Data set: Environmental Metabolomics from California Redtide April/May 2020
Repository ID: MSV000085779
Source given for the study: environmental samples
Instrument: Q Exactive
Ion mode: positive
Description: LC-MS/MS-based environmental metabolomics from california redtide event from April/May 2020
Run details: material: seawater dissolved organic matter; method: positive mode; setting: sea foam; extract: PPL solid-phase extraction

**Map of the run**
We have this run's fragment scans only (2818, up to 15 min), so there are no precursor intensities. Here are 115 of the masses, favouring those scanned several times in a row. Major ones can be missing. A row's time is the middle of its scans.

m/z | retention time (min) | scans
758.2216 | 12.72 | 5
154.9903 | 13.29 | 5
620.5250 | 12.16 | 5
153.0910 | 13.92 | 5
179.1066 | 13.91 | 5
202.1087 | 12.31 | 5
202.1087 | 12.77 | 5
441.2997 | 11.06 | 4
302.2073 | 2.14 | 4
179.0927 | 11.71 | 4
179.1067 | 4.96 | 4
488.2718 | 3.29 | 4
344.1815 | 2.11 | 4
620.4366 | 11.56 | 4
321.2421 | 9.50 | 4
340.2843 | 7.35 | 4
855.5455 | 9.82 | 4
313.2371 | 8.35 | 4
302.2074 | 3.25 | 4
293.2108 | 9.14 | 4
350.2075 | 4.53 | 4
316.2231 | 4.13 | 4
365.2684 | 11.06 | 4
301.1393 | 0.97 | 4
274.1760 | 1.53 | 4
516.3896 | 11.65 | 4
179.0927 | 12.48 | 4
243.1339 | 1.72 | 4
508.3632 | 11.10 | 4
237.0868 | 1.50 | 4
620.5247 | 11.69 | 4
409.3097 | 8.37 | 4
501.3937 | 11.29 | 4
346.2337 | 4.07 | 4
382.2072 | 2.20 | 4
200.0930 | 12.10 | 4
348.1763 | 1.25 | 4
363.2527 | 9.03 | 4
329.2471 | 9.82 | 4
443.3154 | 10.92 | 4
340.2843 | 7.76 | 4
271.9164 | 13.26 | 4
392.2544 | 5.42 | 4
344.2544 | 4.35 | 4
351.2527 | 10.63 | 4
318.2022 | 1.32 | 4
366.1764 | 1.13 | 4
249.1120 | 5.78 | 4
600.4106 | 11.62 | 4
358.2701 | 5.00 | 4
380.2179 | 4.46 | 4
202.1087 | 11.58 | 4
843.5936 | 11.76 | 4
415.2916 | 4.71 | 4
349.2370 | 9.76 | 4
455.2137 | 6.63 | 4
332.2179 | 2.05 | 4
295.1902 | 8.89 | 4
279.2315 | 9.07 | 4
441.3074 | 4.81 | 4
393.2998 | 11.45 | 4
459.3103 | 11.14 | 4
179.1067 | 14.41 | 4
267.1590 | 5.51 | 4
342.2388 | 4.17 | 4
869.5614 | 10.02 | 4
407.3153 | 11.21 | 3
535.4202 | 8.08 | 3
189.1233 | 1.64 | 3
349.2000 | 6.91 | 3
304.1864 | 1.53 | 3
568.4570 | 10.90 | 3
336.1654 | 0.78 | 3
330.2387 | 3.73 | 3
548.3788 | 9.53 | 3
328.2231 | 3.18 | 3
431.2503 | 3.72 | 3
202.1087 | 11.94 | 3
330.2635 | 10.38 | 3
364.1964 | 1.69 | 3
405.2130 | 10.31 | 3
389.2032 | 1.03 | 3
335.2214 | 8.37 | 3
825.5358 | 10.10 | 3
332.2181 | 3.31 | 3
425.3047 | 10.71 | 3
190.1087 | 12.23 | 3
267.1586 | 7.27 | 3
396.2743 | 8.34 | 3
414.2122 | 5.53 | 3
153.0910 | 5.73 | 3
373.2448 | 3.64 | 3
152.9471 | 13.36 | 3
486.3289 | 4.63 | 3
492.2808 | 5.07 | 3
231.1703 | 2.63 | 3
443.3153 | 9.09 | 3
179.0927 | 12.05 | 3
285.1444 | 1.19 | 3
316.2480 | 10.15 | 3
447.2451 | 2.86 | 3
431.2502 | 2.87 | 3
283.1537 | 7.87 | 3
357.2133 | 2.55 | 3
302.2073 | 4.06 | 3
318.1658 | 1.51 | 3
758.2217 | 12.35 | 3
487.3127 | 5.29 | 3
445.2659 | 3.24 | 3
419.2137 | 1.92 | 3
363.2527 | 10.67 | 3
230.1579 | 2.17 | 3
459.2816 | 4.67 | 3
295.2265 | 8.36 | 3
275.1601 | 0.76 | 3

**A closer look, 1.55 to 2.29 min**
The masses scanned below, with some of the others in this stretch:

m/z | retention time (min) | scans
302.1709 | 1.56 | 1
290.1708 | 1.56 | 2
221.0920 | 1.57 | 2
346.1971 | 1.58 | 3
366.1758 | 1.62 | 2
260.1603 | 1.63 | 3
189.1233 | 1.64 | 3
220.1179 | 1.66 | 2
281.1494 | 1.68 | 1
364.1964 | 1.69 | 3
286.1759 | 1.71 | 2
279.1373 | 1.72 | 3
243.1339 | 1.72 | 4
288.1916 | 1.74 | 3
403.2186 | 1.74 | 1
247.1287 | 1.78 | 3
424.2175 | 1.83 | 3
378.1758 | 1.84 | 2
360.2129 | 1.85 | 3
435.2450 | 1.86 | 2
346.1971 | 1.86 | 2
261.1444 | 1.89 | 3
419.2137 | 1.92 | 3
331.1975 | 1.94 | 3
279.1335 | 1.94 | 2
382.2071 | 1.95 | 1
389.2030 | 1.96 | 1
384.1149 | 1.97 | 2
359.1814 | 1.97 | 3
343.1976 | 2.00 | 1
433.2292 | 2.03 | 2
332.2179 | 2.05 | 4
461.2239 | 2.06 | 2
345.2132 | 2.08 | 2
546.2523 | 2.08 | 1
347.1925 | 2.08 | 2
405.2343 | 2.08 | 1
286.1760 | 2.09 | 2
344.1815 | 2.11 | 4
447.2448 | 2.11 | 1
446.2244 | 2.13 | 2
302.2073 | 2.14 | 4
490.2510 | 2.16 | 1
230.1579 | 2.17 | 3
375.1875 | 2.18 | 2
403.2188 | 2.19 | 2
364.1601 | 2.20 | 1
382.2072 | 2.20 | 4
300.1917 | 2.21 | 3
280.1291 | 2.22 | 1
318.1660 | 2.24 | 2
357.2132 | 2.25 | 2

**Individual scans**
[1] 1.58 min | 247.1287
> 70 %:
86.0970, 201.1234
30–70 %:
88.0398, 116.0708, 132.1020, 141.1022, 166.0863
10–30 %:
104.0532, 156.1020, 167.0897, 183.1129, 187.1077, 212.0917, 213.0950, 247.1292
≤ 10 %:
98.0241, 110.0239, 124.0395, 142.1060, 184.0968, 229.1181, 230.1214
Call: Likely formula C10H18N2O5 ([M+H]+, ion C10H19N2O5+).
Chance of each structure for C10H18N2O5 [M+H]+:
- Asp-Ile, CCC(C)C(NC(=O)C(N)CC(=O)O)C(=O)O: 0.09
- aspartylleucine, CC(C)CC(NC(=O)C(N)CC(=O)O)C(=O)O: 0.06
- not listed: 0.85
Peaks:
- 86.0970 = C5H12N+
- 88.0398 = C3H6NO2+
- 98.0241 = C4H4NO2+
- 110.0239 = C5H4NO2+
- 116.0708 = C5H10NO2+
- 124.0395 = C6H6NO2+
- 132.1020 = C6H14NO2+
- 141.1022 = C7H13N2O+
- 156.1020 = C8H14NO2+
- 166.0863 = C9H12NO2+
- 183.1129 = C9H15N2O2+
- 184.0968 = C9H14NO3+
- 187.1077 = C8H15N2O3+
- 201.1234 = C9H17N2O3+
- 212.0917 = C10H14NO4+
- 229.1181 = C10H17N2O4+
- 247.1292 = precursor

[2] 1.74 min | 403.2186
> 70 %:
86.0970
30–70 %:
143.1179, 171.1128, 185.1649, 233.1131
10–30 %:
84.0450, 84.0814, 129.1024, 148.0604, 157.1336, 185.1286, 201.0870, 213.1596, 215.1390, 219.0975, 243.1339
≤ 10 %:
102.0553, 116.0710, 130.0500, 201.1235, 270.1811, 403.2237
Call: Likely formula C17H30N4O7 ([M+H]+, ion C17H31N4O7+).
Peaks:
- 84.0450 = C4H6NO+
- 84.0814 = C5H10N+
- 86.0970 = C5H12N+
- 102.0553 = C4H8NO2+
- 116.0710 = C5H10NO2+
- 129.1024 = C6H13N2O+
- 130.0500 = C5H8NO3+
- 143.1179 = C7H15N2O+
- 148.0604 = C5H10NO4+
- 157.1336 = C8H17N2O+
- 171.1128 = C8H15N2O2+
- 185.1286 = C9H17N2O2+
- 185.1649 = C10H21N2O+
- 201.0870 = C8H13N2O4+
- 201.1235 = C9H17N2O3+
- 213.1596 = C11H21N2O2+
- 215.1390 = C10H19N2O3+
- 219.0975 = C8H15N2O5+
- 233.1131 = C9H17N2O5+
- 243.1339 = C11H19N2O4+
- 270.1811 = C13H24N3O3+
- 403.2237 = precursor

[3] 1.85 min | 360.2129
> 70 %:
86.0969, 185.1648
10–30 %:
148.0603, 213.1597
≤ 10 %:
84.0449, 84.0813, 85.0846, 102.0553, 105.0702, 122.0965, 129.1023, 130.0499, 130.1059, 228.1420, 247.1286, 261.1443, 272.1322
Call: Likely formula C16H29N3O6 ([M+H]+, ion C16H30N3O6+). Class: Polypeptides.
Chance of each structure for C16H29N3O6 [M+H]+:
- Leu-Val-Glu, CC(C)CC(N)C(=O)NC(C(=O)NC(CCC(=O)O)C(=O)O)C(C)C: 0.18
- Ile-Val-Glu, CCC(C)C(N)C(=O)NC(C(=O)NC(CCC(=O)O)C(=O)O)C(C)C: 0.09
- Val-Leu-Glu, CC(C)CC(NC(=O)C(N)C(C)C)C(=O)NC(CCC(=O)O)C(=O)O: 0.04
- not listed: 0.69
Peaks:
- 84.0813 = C5H10N+
- 86.0969 = C5H12N+
- 129.1023 = C6H13N2O+
- 148.0603 = C5H10NO4+
- 185.1648 = C10H21N2O+
- 213.1597 = C11H21N2O2+
- 247.1286 = C10H19N2O5+
- 261.1443 = C11H21N2O5+

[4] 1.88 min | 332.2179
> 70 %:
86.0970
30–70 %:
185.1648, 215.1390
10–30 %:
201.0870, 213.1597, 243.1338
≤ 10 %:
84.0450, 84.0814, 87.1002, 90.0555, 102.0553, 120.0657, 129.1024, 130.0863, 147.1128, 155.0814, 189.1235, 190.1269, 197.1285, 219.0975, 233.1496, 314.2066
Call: Tentatively Leu-Val-Thr, CC(C)CC(N)C(=O)NC(C(=O)NC(C(=O)O)C(C)O)C(C)C or a related isomer (C15H29N3O5, [M+H]+).
Chance of each structure for C15H29N3O5 [M+H]+:
- Leu-Val-Thr, CC(C)CC(N)C(=O)NC(C(=O)NC(C(=O)O)C(C)O)C(C)C: 0.09
- Val-Leu-Thr, CC(C)CC(NC(=O)C(N)C(C)C)C(=O)NC(C(=O)O)C(C)O: 0.05
- Ile-Val-Thr, CCC(C)C(N)C(=O)NC(C(=O)NC(C(=O)O)C(C)O)C(C)C: 0.04
- not listed: 0.82
Peaks:
- 84.0450 = C4H6NO+
- 84.0814 = C5H10N+
- 86.0970 = C5H12N+
- 90.0555 = C3H8NO2+
- 102.0553 = C4H8NO2+
- 185.1648 = C10H21N2O+
- 197.1285 = C10H17N2O2+
- 201.0870 = C8H13N2O4+
- 213.1597 = C11H21N2O2+
- 215.1390 = C10H19N2O3+
- 243.1338 = C11H19N2O4+

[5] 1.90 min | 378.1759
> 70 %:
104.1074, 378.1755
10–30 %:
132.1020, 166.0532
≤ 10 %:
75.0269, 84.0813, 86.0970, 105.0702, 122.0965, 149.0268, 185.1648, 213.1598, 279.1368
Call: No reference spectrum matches. Formula: undetermined. Fragments with one fitting formula: 132.1020 C6H14NO2+, 104.1074 C5H14NO+, 86.0970 C5H12N+. Often a marker: 104.1074 (choline); isomers are possible.

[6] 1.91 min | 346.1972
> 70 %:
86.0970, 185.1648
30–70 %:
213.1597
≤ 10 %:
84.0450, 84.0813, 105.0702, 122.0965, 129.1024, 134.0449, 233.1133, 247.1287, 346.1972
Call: Likely formula C15H27N3O6 ([M+H]+, ion C15H28N3O6+).
Peaks:
- 86.0970 = C5H12N+
- 185.1648 = C10H21N2O+
- 213.1597 = C11H21N2O2+
- 233.1133 = C9H17N2O5+
- 247.1287 = C10H19N2O5+
- 346.1972 = precursor

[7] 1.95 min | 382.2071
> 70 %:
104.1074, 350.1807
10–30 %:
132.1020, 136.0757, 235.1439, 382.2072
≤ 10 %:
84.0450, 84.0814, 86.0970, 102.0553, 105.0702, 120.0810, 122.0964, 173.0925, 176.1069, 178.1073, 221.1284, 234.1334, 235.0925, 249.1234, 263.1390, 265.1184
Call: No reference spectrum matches. Tentative formulas, best first: C16H32NO9+, score 0.79. Assuming C16H32NO9+: fragments: 350.1807 C15H28NO8+, 178.1073 C7H16NO4+, 176.1069 C11H14NO+. Neutral losses: CH4O to 350.1807.

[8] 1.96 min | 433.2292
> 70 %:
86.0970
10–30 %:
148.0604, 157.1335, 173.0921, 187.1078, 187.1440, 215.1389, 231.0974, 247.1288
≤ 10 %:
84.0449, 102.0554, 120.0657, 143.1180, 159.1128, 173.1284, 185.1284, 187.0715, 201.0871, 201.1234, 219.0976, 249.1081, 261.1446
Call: Likely formula C18H32N4O8 ([M+H]+, ion C18H33N4O8+).
Peaks:
- 84.0449 = C4H6NO+
- 86.0970 = C5H12N+
- 102.0554 = C4H8NO2+
- 120.0657 = C4H10NO3+
- 143.1180 = C7H15N2O+
- 148.0604 = C5H10NO4+
- 157.1335 = C8H17N2O+
- 159.1128 = C7H15N2O2+
- 173.0921 = C7H13N2O3+
- 173.1284 = C8H17N2O2+
- 185.1284 = C9H17N2O2+
- 187.0715 = C7H11N2O4+
- 187.1078 = C8H15N2O3+
- 187.1440 = C9H19N2O2+
- 201.0871 = C8H13N2O4+
- 201.1234 = C9H17N2O3+
- 215.1389 = C10H19N2O3+
- 219.0976 = C8H15N2O5+
- 231.0974 = C9H15N2O5+
- 247.1288 = C10H19N2O5+
- 249.1081 = C9H17N2O6+
- 261.1446 = C11H21N2O5+

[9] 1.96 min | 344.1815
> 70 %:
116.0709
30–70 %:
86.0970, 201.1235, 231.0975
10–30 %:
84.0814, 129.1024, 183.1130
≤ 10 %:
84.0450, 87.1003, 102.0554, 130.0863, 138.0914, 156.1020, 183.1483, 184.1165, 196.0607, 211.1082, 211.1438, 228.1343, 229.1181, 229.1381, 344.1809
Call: Likely formula C15H25N3O6 ([M+H]+, ion C15H26N3O6+).
Chance of each structure for C15H25N3O6 [M+H]+:
- Ile-Asp-Pro, CCC(C)C(N)C(=O)NC(CC(=O)O)C(=O)N1CCCC1C(=O)O: 0.18
- Leu-Asp-Pro, CC(C)CC(N)C(=O)NC(CC(=O)O)C(=O)N1CCCC1C(=O)O: 0.17
- not listed: 0.65
Peaks:
- 84.0450 = C4H6NO+
- 84.0814 = C5H10N+
- 86.0970 = C5H12N+
- 102.0554 = C4H8NO2+
- 116.0709 = C5H10NO2+
- 129.1024 = C6H13N2O+
- 156.1020 = C8H14NO2+
- 183.1130 = C9H15N2O2+
- 201.1235 = C9H17N2O3+
- 211.1082 = C10H15N2O3+
- 211.1438 = C11H19N2O2+
- 229.1181 = C10H17N2O4+
- 231.0975 = C9H15N2O5+
- 344.1809 = precursor

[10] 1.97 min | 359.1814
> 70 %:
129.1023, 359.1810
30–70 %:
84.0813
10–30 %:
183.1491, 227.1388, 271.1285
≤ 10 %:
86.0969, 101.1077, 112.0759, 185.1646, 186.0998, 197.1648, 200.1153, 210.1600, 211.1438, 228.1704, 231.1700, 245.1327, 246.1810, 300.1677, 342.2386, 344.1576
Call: Tentative composition C16H27N2O7+. A better scan would help confirm this.
Peaks:
- 84.0813 = C5H10N+
- 86.0969 = C5H12N+
- 101.1077 = C5H13N2+
- 129.1023 = C6H13N2O+
- 183.1491 = C10H19N2O+
- 227.1388 = C11H19N2O3+
- 271.1285 = C12H19N2O5+
- 359.1810 = precursor

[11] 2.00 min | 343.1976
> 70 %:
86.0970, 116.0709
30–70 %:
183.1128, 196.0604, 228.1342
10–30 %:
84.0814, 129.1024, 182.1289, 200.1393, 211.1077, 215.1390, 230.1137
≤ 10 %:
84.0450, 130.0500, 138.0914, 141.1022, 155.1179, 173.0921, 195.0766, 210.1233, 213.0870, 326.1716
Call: Tentatively Leu-Asn-Pro, CC(C)CC(N)C(=O)NC(CC(N)=O)C(=O)N1CCCC1C(=O)O or a related isomer (C15H26N4O5, [M+H]+).
Peaks:
- 84.0450 = C4H6NO+
- 84.0814 = C5H10N+
- 86.0970 = C5H12N+
- 116.0709 = C5H10NO2+
- 129.1024 = C6H13N2O+
- 130.0500 = C5H8NO3+
- 138.0914 = C8H12NO+
- 141.1022 = C7H13N2O+
- 155.1179 = C8H15N2O+
- 173.0921 = C7H13N2O3+
- 182.1289 = C9H16N3O+
- 183.1128 = C9H15N2O2+
- 195.0766 = C9H11N2O3+
- 196.0604 = C9H10NO4+
- 200.1393 = C9H18N3O2+
- 210.1233 = C10H16N3O2+
- 211.1077 = C10H15N2O3+
- 213.0870 = C9H13N2O4+
- 215.1390 = C10H19N2O3+
- 228.1342 = C10H18N3O3+
- 230.1137 = C9H16N3O4+
- 326.1716 = C15H24N3O5+

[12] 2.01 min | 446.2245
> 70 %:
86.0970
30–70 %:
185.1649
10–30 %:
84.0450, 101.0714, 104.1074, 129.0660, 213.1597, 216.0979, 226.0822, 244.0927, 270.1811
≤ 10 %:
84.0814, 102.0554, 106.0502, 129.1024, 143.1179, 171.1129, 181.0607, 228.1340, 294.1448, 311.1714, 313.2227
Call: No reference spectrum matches. Tentative formulas, best first: C18H32N5O8+, score 0.21. Fragments with one fitting formula: 171.1129 C8H15N2O2+, 143.1179 C7H15N2O+, 129.1024 C6H13N2O+, 129.0660 C5H9N2O2+, 106.0502 C3H8NO3+, 104.1074 C5H14NO+, 102.0554 C4H8NO2+, 101.0714 C4H9N2O+, 86.0970 C5H12N+, 84.0814 C5H10N+, 84.0450 C4H6NO+. Often a marker: 86.0970 (leucine or isoleucine immonium), 84.0450 (glutamate or glutamine fragment); isomers are possible.

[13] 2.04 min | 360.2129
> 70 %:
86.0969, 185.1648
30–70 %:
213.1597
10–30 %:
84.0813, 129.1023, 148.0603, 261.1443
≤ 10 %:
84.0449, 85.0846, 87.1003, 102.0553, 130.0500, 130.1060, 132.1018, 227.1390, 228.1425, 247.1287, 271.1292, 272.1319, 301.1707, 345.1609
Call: Likely formula C16H29N3O6 ([M+H]+, ion C16H30N3O6+).
Chance of each structure for C16H29N3O6 [M+H]+:
- Leu-Val-Glu, CC(C)CC(N)C(=O)NC(C(=O)NC(CCC(=O)O)C(=O)O)C(C)C: 0.18
- Ile-Val-Glu, CCC(C)C(N)C(=O)NC(C(=O)NC(CCC(=O)O)C(=O)O)C(C)C: 0.09
- Val-Leu-Glu, CC(C)CC(NC(=O)C(N)C(C)C)C(=O)NC(CCC(=O)O)C(=O)O: 0.04
- not listed: 0.69
Peaks:
- 84.0449 = C4H6NO+
- 84.0813 = C5H10N+
- 86.0969 = C5H12N+
- 129.1023 = C6H13N2O+
- 130.0500 = C5H8NO3+
- 148.0603 = C5H10NO4+
- 185.1648 = C10H21N2O+
- 213.1597 = C11H21N2O2+
- 247.1287 = C10H19N2O5+
- 261.1443 = C11H21N2O5+

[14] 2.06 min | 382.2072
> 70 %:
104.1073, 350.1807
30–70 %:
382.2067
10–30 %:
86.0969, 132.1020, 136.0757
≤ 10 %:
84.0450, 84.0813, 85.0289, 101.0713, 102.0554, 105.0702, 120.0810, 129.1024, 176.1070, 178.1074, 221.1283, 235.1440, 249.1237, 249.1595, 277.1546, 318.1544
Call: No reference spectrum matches. Tentative formulas, best first: C16H32NO9+, score 0.77. Neutral losses: CH4O to 350.1807. Fragments with one fitting formula: 136.0757 C8H10NO+, 132.1020 C6H14NO2+, 120.0810 C8H10N+, 104.1073 C5H14NO+, 86.0969 C5H12N+. Often a marker: 136.0757 (tyrosine immonium), 104.1073 (choline); isomers are possible.

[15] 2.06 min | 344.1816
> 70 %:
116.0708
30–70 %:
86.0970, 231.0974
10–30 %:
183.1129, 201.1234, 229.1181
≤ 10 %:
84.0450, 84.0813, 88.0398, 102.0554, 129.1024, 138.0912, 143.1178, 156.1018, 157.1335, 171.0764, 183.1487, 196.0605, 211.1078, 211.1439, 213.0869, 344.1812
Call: Likely formula C15H25N3O6 ([M+H]+, ion C15H26N3O6+).
Chance of each structure for C15H25N3O6 [M+H]+:
- Ile-Asp-Pro, CCC(C)C(N)C(=O)NC(CC(=O)O)C(=O)N1CCCC1C(=O)O: 0.18
- Leu-Asp-Pro, CC(C)CC(N)C(=O)NC(CC(=O)O)C(=O)N1CCCC1C(=O)O: 0.17
- not listed: 0.65
Peaks:
- 84.0813 = C5H10N+
- 86.0970 = C5H12N+
- 116.0708 = C5H10NO2+
- 183.1129 = C9H15N2O2+
- 196.0605 = C9H10NO4+
- 201.1234 = C9H17N2O3+
- 229.1181 = C10H17N2O4+
- 231.0974 = C9H15N2O5+
- 344.1812 = precursor

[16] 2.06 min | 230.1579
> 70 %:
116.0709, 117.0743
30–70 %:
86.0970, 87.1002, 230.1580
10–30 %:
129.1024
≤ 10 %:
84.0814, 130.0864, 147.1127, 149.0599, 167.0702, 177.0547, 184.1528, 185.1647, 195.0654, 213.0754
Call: Likely formula C11H20N2O3 ([M+H]+, ion C11H21N2O3+). What was isolated is the M+1 isotope of that ion.

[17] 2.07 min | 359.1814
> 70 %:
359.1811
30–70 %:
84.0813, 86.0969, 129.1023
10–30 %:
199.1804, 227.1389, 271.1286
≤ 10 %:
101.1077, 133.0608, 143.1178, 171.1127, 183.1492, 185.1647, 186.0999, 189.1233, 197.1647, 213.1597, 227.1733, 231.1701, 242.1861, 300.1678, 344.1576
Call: Tentative composition C16H27N2O7+. A better scan would help confirm this.
Peaks:
- 84.0813 = C5H10N+
- 86.0969 = C5H12N+
- 101.1077 = C5H13N2+
- 129.1023 = C6H13N2O+
- 133.0608 = C4H9N2O3+
- 143.1178 = C7H15N2O+
- 171.1127 = C8H15N2O2+
- 183.1492 = C10H19N2O+
- 185.1647 = C10H21N2O+
- 189.1233 = C8H17N2O3+
- 197.1647 = C11H21N2O+
- 199.1804 = C11H23N2O+
- 227.1389 = C11H19N2O3+
- 231.1701 = C11H23N2O3+
- 271.1286 = C12H19N2O5+
- 300.1678 = C14H24N2O5+•
- 359.1811 = precursor

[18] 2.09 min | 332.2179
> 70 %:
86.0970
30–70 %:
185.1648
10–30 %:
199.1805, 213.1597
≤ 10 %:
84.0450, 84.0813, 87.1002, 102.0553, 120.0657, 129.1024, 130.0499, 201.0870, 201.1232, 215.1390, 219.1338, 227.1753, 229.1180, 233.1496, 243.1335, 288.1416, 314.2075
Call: Likely formula C15H29N3O5 ([M+H]+, ion C15H30N3O5+).
Chance of each structure for C15H29N3O5 [M+H]+:
- Ile-Ile-Ser, CCC(C)C(N)C(=O)NC(C(=O)NC(CO)C(=O)O)C(C)CC: 0.09
- Ile-Leu-Ser, CCC(C)C(N)C(=O)NC(CC(C)C)C(=O)NC(CO)C(=O)O: 0.08
- Leu-Ile-Ser, CCC(C)C(NC(=O)C(N)CC(C)C)C(=O)NC(CO)C(=O)O: 0.07
- Leu-Leu-Ser, CC(C)CC(N)C(=O)NC(CC(C)C)C(=O)NC(CO)C(=O)O: 0.05
- not listed: 0.71
Peaks:
- 86.0970 = C5H12N+
- 185.1648 = C10H21N2O+
- 199.1805 = C11H23N2O+
- 213.1597 = C11H21N2O2+
- 215.1390 = C10H19N2O3+
- 227.1753 = C12H23N2O2+

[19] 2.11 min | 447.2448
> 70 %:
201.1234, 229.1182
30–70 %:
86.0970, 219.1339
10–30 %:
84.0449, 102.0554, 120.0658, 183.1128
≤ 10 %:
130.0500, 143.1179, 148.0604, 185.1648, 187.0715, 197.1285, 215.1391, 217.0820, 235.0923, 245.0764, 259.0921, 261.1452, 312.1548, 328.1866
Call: Tentatively Asp-Leu-Leu-Ser, CC(C)CC(NC(=O)C(N)CC(=O)O)C(=O)NC(CC(C)C)C(=O)NC(CO)C(=O)O or a related isomer (C19H34N4O8, [M+H]+). Class: Polypeptides.
Peaks:
- 84.0449 = C4H6NO+
- 86.0970 = C5H12N+
- 102.0554 = C4H8NO2+
- 120.0658 = C4H10NO3+
- 130.0500 = C5H8NO3+
- 143.1179 = C7H15N2O+
- 148.0604 = C5H10NO4+
- 183.1128 = C9H15N2O2+
- 185.1648 = C10H21N2O+
- 187.0715 = C7H11N2O4+
- 201.1234 = C9H17N2O3+
- 215.1391 = C10H19N2O3+
- 219.1339 = C9H19N2O4+
- 229.1182 = C10H17N2O4+
- 245.0764 = C9H13N2O6+
- 259.0921 = C10H15N2O6+
- 261.1452 = C11H21N2O5+
- 328.1866 = C15H26N3O5+

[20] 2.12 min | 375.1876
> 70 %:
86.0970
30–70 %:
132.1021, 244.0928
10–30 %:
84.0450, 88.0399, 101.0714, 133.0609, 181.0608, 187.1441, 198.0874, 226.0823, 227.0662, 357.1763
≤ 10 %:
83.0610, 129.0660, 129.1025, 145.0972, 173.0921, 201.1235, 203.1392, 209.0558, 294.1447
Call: Tentatively Asp-Gln-Ile, CCC(C)C(NC(=O)C(CCC(N)=O)NC(=O)C(N)CC(=O)O)C(=O)O or a related isomer (C15H26N4O7, [M+H]+).
Peaks:
- 83.0610 = C4H7N2+
- 84.0450 = C4H6NO+
- 86.0970 = C5H12N+
- 88.0399 = C3H6NO2+
- 101.0714 = C4H9N2O+
- 129.0660 = C5H9N2O2+
- 129.1025 = C6H13N2O+
- 132.1021 = C6H14NO2+
- 133.0609 = C4H9N2O3+
- 173.0921 = C7H13N2O3+
- 181.0608 = C8H9N2O3+
- 187.1441 = C9H19N2O2+
- 198.0874 = C8H12N3O3+
- 201.1235 = C9H17N2O3+
- 203.1392 = C9H19N2O3+
- 226.0823 = C9H12N3O4+
- 227.0662 = C9H11N2O5+
- 244.0928 = C9H14N3O5+
- 294.1447 = C14H20N3O4+
- 357.1763 = C15H25N4O6+

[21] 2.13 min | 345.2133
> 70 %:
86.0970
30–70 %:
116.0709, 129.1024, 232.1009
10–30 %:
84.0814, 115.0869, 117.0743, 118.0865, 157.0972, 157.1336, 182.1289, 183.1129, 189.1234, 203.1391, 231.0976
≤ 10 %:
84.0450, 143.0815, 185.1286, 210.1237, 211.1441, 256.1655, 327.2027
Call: Likely formula C15H28N4O5 ([M+H]+, ion C15H29N4O5+).
Peaks:
- 84.0450 = C4H6NO+
- 84.0814 = C5H10N+
- 86.0970 = C5H12N+
- 115.0869 = C5H11N2O+
- 116.0709 = C5H10NO2+
- 118.0865 = C5H12NO2+
- 129.1024 = C6H13N2O+
- 143.0815 = C6H11N2O2+
- 157.0972 = C7H13N2O2+
- 157.1336 = C8H17N2O+
- 182.1289 = C9H16N3O+
- 183.1129 = C9H15N2O2+
- 185.1286 = C9H17N2O2+
- 189.1234 = C8H17N2O3+
- 203.1391 = C9H19N2O3+
- 210.1237 = C10H16N3O2+
- 211.1441 = C11H19N2O2+
- 231.0976 = C9H15N2O5+
- 256.1655 = C12H22N3O3+
- 327.2027 = C15H27N4O4+

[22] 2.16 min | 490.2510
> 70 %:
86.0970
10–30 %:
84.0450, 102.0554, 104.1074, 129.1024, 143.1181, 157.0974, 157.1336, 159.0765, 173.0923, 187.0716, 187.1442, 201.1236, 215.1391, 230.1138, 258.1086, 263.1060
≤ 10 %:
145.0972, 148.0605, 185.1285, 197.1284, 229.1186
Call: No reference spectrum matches. Tentative formulas, best first: C20H36N5O9+, score 0.24. Fragments with one fitting formula: 173.0923 C7H13N2O3+, 159.0765 C6H11N2O3+, 157.1336 C8H17N2O+, 157.0974 C7H13N2O2+, 148.0605 C5H10NO4+, 143.1181 C7H15N2O+, 129.1024 C6H13N2O+, 104.1074 C5H14NO+, 102.0554 C4H8NO2+, 86.0970 C5H12N+, 84.0450 C4H6NO+. Often a marker: 104.1074 (choline), 86.0970 (leucine or isoleucine immonium); isomers are possible.

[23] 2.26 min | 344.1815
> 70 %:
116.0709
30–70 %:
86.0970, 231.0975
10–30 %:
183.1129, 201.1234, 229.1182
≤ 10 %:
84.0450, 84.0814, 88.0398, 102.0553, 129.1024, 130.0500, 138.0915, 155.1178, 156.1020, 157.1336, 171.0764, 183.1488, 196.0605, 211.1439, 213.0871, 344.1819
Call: Likely formula C15H25N3O6 ([M+H]+, ion C15H26N3O6+). Class: Polypeptides.
Chance of each structure for C15H25N3O6 [M+H]+:
- Ile-Asp-Pro, CCC(C)C(N)C(=O)NC(CC(=O)O)C(=O)N1CCCC1C(=O)O: 0.18
- Leu-Asp-Pro, CC(C)CC(N)C(=O)NC(CC(=O)O)C(=O)N1CCCC1C(=O)O: 0.17
- not listed: 0.65
Peaks:
- 84.0814 = C5H10N+
- 86.0970 = C5H12N+
- 116.0709 = C5H10NO2+
- 129.1024 = C6H13N2O+
- 183.1129 = C9H15N2O2+
- 183.1488 = C10H19N2O+
- 196.0605 = C9H10NO4+
- 201.1234 = C9H17N2O3+
- 229.1182 = C10H17N2O4+
- 231.0975 = C9H15N2O5+
- 344.1819 = precursor

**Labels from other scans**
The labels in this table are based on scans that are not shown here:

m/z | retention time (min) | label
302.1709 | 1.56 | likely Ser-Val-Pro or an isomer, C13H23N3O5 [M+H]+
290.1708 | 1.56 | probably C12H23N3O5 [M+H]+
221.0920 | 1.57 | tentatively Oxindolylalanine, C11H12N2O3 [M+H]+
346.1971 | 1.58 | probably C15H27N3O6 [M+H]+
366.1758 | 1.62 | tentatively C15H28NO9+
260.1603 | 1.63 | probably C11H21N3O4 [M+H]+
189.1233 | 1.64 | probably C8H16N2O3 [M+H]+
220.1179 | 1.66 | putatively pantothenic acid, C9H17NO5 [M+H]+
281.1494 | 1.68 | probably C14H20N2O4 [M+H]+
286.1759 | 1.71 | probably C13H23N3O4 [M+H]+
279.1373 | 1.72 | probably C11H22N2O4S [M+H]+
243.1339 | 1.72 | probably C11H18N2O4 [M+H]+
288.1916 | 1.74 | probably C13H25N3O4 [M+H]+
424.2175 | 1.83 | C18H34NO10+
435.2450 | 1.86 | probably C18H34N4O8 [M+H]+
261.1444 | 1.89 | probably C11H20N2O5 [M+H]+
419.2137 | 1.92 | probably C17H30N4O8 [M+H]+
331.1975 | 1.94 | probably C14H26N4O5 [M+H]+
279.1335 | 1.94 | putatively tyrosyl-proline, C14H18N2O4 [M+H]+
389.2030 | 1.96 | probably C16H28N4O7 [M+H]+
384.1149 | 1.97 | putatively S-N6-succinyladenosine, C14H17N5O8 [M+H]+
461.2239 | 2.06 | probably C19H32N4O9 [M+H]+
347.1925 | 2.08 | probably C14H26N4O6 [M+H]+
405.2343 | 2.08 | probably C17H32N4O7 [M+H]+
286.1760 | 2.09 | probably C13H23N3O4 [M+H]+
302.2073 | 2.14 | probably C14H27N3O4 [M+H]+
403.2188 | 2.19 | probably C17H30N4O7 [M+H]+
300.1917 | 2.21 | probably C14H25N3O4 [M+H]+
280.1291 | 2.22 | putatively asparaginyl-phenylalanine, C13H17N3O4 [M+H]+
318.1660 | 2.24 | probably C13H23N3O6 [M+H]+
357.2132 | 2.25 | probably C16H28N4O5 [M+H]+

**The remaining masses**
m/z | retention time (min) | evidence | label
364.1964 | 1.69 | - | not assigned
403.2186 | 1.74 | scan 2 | probably C17H30N4O7 [M+H]+
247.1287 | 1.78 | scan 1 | probably C10H18N2O5 [M+H]+
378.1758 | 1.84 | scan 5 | not assigned
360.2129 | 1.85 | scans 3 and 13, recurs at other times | probably C16H29N3O6 [M+H]+ (perhaps background, or a peak's tail)
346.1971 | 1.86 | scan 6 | probably C15H27N3O6 [M+H]+
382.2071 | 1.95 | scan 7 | not assigned
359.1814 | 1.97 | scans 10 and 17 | tentatively C16H27N2O7+
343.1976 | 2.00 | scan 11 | tentatively Leu-Asn-Pro or an isomer, C15H26N4O5 [M+H]+
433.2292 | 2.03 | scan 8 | probably C18H32N4O8 [M+H]+
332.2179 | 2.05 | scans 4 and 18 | tentatively Leu-Val-Thr or an isomer, C15H29N3O5 [M+H]+
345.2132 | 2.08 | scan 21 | probably C15H28N4O5 [M+H]+
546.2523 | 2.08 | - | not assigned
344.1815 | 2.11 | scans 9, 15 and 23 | probably C15H25N3O6 [M+H]+
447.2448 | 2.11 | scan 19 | tentatively Asp-Leu-Leu-Ser or an isomer, C19H34N4O8 [M+H]+
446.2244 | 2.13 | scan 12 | not assigned
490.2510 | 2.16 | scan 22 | not assigned
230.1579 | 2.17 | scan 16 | perhaps an isotope peak of C11H21N2O3+
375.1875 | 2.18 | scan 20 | tentatively Asp-Gln-Ile or an isomer, C15H26N4O7 [M+H]+
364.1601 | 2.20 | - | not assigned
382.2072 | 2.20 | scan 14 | not assigned